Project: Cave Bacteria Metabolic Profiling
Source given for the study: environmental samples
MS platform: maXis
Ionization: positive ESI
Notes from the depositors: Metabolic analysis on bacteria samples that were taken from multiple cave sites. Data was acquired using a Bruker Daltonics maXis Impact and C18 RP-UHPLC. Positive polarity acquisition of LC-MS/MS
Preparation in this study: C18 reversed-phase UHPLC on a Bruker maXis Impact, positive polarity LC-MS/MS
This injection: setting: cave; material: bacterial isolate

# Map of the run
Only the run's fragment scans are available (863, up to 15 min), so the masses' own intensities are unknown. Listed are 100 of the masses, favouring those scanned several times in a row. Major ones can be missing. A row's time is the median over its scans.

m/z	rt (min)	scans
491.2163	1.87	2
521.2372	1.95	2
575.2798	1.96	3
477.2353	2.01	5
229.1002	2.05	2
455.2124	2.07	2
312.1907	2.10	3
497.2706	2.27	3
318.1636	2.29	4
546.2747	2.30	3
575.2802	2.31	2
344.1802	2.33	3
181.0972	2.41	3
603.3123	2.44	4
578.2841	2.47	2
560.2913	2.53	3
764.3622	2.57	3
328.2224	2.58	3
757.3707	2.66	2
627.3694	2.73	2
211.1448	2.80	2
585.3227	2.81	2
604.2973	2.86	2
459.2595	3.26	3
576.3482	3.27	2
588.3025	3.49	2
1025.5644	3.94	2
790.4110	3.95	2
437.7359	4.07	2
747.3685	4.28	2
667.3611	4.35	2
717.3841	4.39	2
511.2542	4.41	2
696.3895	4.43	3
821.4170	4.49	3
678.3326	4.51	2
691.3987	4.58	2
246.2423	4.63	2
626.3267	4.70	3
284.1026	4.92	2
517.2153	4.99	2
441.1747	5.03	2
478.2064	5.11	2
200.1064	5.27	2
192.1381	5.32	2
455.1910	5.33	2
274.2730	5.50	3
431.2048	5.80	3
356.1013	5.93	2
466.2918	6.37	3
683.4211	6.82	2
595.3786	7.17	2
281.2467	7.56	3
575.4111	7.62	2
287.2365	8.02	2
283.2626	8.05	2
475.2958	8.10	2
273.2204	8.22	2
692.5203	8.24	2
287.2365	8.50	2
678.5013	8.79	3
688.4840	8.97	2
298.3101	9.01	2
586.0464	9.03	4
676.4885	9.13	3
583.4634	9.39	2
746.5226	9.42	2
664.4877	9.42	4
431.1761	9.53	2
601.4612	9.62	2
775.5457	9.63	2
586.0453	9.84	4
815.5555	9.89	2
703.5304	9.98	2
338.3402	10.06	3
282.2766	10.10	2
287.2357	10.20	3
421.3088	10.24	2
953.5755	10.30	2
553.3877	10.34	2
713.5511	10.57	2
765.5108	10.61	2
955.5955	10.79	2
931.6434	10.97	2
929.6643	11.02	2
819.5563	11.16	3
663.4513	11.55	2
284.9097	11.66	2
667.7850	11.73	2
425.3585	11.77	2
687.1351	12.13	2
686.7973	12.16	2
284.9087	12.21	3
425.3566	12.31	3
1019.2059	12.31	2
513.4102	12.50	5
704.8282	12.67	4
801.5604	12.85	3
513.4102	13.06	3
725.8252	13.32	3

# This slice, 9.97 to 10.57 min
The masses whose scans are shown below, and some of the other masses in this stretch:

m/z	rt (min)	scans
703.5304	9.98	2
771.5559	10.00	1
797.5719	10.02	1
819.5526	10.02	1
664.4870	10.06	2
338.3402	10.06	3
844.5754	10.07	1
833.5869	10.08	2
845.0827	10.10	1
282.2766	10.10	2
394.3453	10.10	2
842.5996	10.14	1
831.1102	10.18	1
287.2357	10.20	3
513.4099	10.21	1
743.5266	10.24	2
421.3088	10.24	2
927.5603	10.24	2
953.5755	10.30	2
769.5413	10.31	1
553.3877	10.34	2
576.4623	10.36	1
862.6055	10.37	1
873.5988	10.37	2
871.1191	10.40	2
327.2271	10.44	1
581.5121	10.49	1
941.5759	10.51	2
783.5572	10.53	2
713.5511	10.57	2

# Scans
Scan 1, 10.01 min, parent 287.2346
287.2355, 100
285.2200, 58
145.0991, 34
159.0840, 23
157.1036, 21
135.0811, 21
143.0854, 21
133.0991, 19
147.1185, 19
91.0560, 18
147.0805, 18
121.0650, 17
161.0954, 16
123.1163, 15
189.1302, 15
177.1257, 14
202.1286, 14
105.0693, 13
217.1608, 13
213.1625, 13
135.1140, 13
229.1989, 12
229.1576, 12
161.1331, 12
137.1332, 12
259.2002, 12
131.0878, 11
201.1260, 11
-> Ion formula probably C20H31O+. A better scan would help confirm this. Estimated probability 0.86.
Assigned peaks:
  91.0560 C7H7+
  105.0693 C8H9+
  121.0650 C8H9O+
  123.1163 C9H15+
  135.0811 C9H11O+
  137.1332 C10H17+
  143.0854 C11H11+
  147.0805 C10H11O+
  147.1185 C11H15+
  161.0954 C11H13O+
  161.1331 C12H17+
  177.1257 C12H17O+
  201.1260 C14H17O+ loss of C6H14
  213.1625 C16H21+ loss of C4H10O
  217.1608 C15H21O+ loss of C5H10
  229.1576 C16H21O+ loss of C4H10
  287.2355 C20H31O+ precursor

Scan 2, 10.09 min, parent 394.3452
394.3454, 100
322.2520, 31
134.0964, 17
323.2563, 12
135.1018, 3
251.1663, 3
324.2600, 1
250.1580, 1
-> Tentatively DODPA, CC(C)(C)CC(C)(C)c1ccc(Nc2ccc(C(C)(C)CC(C)(C)C)cc2)cc1 (C28H43N, [M+H]+). Estimated probability 0.69.
Assigned peaks:
  134.0964 C9H12N+
  322.2520 C23H32N+ loss of C5H12
  394.3454 C28H44N+ precursor
Structure candidates for C28H43N [M+H]+, most likely first:
  DODPA, CC(C)(C)CC(C)(C)c1ccc(Nc2ccc(C(C)(C)CC(C)(C)C)cc2)cc1 (69%)
  CCCCCC(C)(C)c1ccc(Nc2ccc(C(C)(C)CCCCC)cc2)cc1 (12%)
  CCC(C)(C)C(C)(C)c1ccc(Nc2ccc(C(C)(C)C(C)(C)CC)cc2)cc1 (4%)
  other (15%)

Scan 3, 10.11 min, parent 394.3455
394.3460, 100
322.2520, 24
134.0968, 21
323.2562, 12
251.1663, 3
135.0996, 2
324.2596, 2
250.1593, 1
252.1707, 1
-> Tentatively DODPA, CC(C)(C)CC(C)(C)c1ccc(Nc2ccc(C(C)(C)CC(C)(C)C)cc2)cc1 (C28H43N, [M+H]+). Estimated probability 0.69.
Assigned peaks:
  134.0968 C9H12N+
  322.2520 C23H32N+ loss of C5H12
  394.3460 C28H44N+ precursor
Structure candidates for C28H43N [M+H]+, most likely first:
  DODPA, CC(C)(C)CC(C)(C)c1ccc(Nc2ccc(C(C)(C)CC(C)(C)C)cc2)cc1 (69%)
  CCCCCC(C)(C)c1ccc(Nc2ccc(C(C)(C)CCCCC)cc2)cc1 (12%)
  CCC(C)(C)C(C)(C)c1ccc(Nc2ccc(C(C)(C)C(C)(C)CC)cc2)cc1 (4%)
  other (15%)

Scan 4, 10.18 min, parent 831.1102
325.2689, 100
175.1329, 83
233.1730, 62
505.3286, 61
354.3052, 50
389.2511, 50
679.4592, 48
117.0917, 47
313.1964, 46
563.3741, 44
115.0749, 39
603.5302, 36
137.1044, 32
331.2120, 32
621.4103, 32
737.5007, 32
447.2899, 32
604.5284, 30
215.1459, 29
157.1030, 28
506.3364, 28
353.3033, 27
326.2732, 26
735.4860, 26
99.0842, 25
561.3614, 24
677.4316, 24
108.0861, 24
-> Formula: undetermined. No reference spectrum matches.

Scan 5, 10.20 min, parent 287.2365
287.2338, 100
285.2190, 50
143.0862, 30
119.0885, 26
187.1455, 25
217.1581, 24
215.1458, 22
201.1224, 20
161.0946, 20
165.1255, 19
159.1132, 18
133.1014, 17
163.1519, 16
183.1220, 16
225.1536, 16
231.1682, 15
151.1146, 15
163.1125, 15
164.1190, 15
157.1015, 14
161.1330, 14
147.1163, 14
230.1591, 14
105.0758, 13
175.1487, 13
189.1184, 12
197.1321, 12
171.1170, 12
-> Ion formula probably C20H31O+.

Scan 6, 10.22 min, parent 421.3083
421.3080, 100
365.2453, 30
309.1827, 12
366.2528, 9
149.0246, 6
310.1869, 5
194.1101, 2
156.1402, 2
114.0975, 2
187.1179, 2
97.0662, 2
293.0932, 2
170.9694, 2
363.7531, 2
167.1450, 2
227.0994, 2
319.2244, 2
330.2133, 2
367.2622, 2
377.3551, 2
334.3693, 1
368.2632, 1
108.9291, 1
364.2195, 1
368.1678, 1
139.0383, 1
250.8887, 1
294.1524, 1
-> Mass differences fit C4H8 to 365.2453. By mass alone: 167.1450 C11H19O+, 156.1402 C9H18NO+. Formula: undetermined. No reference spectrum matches.

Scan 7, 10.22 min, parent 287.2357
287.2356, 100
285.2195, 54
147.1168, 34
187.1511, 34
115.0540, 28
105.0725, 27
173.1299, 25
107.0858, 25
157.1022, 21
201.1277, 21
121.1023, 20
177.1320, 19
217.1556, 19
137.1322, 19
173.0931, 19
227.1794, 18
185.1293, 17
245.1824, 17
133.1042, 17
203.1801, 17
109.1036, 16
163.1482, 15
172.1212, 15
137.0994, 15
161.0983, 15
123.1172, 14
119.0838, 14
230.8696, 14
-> Ion formula probably C20H31O+.

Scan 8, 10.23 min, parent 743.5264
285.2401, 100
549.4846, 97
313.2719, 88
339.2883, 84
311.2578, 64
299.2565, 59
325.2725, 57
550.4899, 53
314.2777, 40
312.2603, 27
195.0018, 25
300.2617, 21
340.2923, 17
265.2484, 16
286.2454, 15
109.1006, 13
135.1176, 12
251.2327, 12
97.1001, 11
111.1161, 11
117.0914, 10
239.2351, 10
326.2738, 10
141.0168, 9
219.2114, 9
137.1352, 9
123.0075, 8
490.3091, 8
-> By mass alone: 135.1176 C10H15+, 111.1161 C8H15+, 97.1001 C7H13+. Formula: undetermined. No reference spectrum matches.

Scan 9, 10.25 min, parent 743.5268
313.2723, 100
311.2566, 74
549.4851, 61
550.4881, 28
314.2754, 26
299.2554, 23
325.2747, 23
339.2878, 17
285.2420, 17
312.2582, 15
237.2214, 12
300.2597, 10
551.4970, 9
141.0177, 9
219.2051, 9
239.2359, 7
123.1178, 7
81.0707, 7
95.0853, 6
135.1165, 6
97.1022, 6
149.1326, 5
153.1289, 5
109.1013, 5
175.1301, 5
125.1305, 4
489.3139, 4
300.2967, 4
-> By mass alone: 123.1178 C9H15+, 97.1022 C7H13+, 81.0707 C6H9+. Formula: undetermined. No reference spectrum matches.

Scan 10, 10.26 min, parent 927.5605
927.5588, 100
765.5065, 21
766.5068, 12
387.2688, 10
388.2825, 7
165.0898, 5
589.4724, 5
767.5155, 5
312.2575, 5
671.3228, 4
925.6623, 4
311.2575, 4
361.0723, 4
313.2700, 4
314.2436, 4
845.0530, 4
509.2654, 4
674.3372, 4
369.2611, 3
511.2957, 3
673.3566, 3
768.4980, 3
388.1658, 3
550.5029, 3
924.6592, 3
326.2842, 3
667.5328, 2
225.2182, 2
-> Mass differences fit C6H10O5 to 765.5065. Formula: undetermined. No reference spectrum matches.

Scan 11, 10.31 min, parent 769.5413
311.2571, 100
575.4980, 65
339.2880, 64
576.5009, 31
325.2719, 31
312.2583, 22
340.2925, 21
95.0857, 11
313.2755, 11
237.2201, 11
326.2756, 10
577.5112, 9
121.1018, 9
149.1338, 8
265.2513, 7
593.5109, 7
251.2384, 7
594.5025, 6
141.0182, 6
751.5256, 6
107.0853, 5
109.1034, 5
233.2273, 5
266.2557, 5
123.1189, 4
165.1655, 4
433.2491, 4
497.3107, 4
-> By mass alone: 149.1338 C11H17+, 121.1018 C9H13+. Formula: undetermined. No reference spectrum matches.

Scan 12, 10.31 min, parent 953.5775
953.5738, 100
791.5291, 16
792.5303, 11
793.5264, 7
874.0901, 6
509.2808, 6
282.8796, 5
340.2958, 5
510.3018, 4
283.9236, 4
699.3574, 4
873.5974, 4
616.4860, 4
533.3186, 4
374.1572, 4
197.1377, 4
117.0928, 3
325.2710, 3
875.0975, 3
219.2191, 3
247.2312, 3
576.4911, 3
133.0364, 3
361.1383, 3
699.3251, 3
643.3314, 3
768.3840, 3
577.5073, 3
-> Mass differences fit C6H10O5 to 791.5291. By mass alone: 117.0928 C6H13O2+. Formula: undetermined. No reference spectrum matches.

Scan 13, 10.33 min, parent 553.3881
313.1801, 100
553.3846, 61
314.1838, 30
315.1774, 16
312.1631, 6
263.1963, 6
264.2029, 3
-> Ion formula probably C30H58NaO5S+. Estimated probability 0.71.
Assigned peaks:
  263.1963 C15H28NaO2+
  553.3846 C30H58NaO5S+ precursor
Structure candidates for C30H58O5S [M+Na]+, most likely first:
  Didodecyl 3,3'-sulphinylbispropionate, CCCCCCCCCCCCOC(=O)CC[S+]([O-])CCC(=O)OCCCCCCCCCCCC (37%)
  other (63%)

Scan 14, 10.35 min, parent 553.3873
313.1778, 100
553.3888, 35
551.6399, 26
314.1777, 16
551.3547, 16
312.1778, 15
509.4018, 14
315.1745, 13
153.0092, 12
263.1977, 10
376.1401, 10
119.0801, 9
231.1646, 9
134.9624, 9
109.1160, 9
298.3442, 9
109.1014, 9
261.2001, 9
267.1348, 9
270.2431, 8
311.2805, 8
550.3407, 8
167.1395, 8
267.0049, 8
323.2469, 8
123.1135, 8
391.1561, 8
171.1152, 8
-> Tentatively vitamin e succinate, Cc1c(C)c2c(c(C)c1OC(=O)CCC(=O)O)CCC(C)(CCCC(C)CCCC(C)CCCC(C)C)O2 or a related isomer (C33H54O5, [M+Na]+). A better scan would help confirm this. Estimated probability 0.54.
Assigned peaks:
  109.1014 C8H13+
  167.1395 C9H20NaO+
  267.1348 C16H20NaO2+
  509.4018 C32H54NaO3+ loss of CO2
  553.3888 C33H54NaO5+ precursor

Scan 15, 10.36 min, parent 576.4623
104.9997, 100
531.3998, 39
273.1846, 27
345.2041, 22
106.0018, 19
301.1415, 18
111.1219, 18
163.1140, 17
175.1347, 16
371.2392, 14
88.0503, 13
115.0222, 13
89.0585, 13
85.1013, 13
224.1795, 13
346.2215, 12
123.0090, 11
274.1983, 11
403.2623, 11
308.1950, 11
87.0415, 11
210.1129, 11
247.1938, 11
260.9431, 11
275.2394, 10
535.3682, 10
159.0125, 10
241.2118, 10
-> Ion C32H66NO5S+, likely [M+NH4]+ of C32H62O5S; structure open. A better scan would help confirm this. Estimated probability 0.89.
Assigned peaks:
  85.1013 C6H13+
  104.9997 C3H5O2S+
  115.0222 C5H7OS+
  159.0125 C6H7O3S+
  163.1140 C8H19OS+
  175.1347 C9H19O3+
  210.1129 C11H16NO3+
  273.1846 C18H25O2+
  274.1983 C14H28NO4+

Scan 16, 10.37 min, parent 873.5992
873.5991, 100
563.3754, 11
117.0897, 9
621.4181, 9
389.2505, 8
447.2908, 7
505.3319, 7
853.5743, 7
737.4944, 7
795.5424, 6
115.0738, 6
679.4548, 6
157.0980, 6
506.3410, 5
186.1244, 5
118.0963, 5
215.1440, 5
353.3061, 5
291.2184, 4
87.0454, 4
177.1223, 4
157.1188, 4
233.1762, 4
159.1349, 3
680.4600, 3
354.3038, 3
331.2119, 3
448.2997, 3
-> By mass alone: 118.0963 C4H12N3O+, 87.0454 C4H7O2+. Formula: undetermined. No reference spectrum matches.

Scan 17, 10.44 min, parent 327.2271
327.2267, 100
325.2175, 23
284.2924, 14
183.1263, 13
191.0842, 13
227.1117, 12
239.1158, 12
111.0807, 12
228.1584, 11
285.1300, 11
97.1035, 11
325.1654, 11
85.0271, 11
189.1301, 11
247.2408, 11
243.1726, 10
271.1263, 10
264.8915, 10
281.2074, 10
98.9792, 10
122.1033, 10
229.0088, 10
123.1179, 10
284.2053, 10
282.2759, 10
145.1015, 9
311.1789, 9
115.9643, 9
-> Ion formula probably C20H32NaO2+. Another ion of the same compound would help confirm this.

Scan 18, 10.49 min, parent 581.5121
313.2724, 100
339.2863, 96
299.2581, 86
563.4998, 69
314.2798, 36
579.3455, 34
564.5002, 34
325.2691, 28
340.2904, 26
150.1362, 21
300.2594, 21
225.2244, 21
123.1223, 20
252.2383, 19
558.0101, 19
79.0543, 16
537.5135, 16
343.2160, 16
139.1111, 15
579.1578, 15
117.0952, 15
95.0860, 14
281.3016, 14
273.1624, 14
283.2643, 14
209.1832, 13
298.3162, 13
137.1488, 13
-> Ion C36H69O5+, likely [M+H]+ of C36H68O5; structure open.

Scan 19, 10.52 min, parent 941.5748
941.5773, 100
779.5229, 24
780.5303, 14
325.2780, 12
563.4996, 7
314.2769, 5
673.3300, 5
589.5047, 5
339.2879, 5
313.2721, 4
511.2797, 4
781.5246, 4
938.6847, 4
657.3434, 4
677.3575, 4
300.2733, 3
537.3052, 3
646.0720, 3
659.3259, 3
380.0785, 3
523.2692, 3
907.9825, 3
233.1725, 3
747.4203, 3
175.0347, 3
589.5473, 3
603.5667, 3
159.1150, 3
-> Mass differences fit C6H10O5 to 779.5229. Formula: undetermined. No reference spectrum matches.

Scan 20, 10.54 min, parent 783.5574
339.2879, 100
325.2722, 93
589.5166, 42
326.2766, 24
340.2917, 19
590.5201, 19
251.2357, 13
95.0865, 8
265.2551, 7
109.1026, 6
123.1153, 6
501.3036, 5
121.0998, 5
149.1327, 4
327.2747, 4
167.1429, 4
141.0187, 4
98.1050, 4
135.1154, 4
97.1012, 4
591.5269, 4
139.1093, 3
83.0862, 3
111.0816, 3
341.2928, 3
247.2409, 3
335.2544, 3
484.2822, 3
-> By mass alone: 109.1026 C8H13+, 95.0865 C7H11+. Formula: undetermined. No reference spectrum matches.

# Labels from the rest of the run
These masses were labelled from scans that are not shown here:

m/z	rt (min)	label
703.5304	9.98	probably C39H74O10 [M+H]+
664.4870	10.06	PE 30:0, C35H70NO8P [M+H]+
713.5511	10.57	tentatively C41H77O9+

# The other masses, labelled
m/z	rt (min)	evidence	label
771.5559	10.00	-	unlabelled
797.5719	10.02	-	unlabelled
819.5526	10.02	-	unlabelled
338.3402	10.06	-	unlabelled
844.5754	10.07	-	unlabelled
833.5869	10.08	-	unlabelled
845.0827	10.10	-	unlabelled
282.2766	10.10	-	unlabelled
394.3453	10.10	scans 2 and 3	tentatively DODPA, C28H43N [M+H]+, usually a lab contaminant
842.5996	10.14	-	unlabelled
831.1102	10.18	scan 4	unlabelled
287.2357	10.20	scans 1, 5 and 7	tentatively C20H31O+
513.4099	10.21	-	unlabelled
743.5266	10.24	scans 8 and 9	unlabelled
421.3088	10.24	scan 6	unlabelled
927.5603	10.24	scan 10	unlabelled
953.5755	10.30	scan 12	unlabelled
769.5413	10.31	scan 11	unlabelled
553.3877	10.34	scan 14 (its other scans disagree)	tentatively vitamin e succinate or an isomer, C33H54O5 [M+Na]+
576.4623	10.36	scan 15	probably C32H62O5S [M+NH4]+
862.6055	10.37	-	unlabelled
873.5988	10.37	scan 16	unlabelled
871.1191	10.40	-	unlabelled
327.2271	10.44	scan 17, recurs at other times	tentatively C20H32NaO2+ (perhaps background, or a peak's tail)
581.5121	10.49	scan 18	probably C36H68O5 [M+H]+
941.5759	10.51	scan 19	unlabelled
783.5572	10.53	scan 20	unlabelled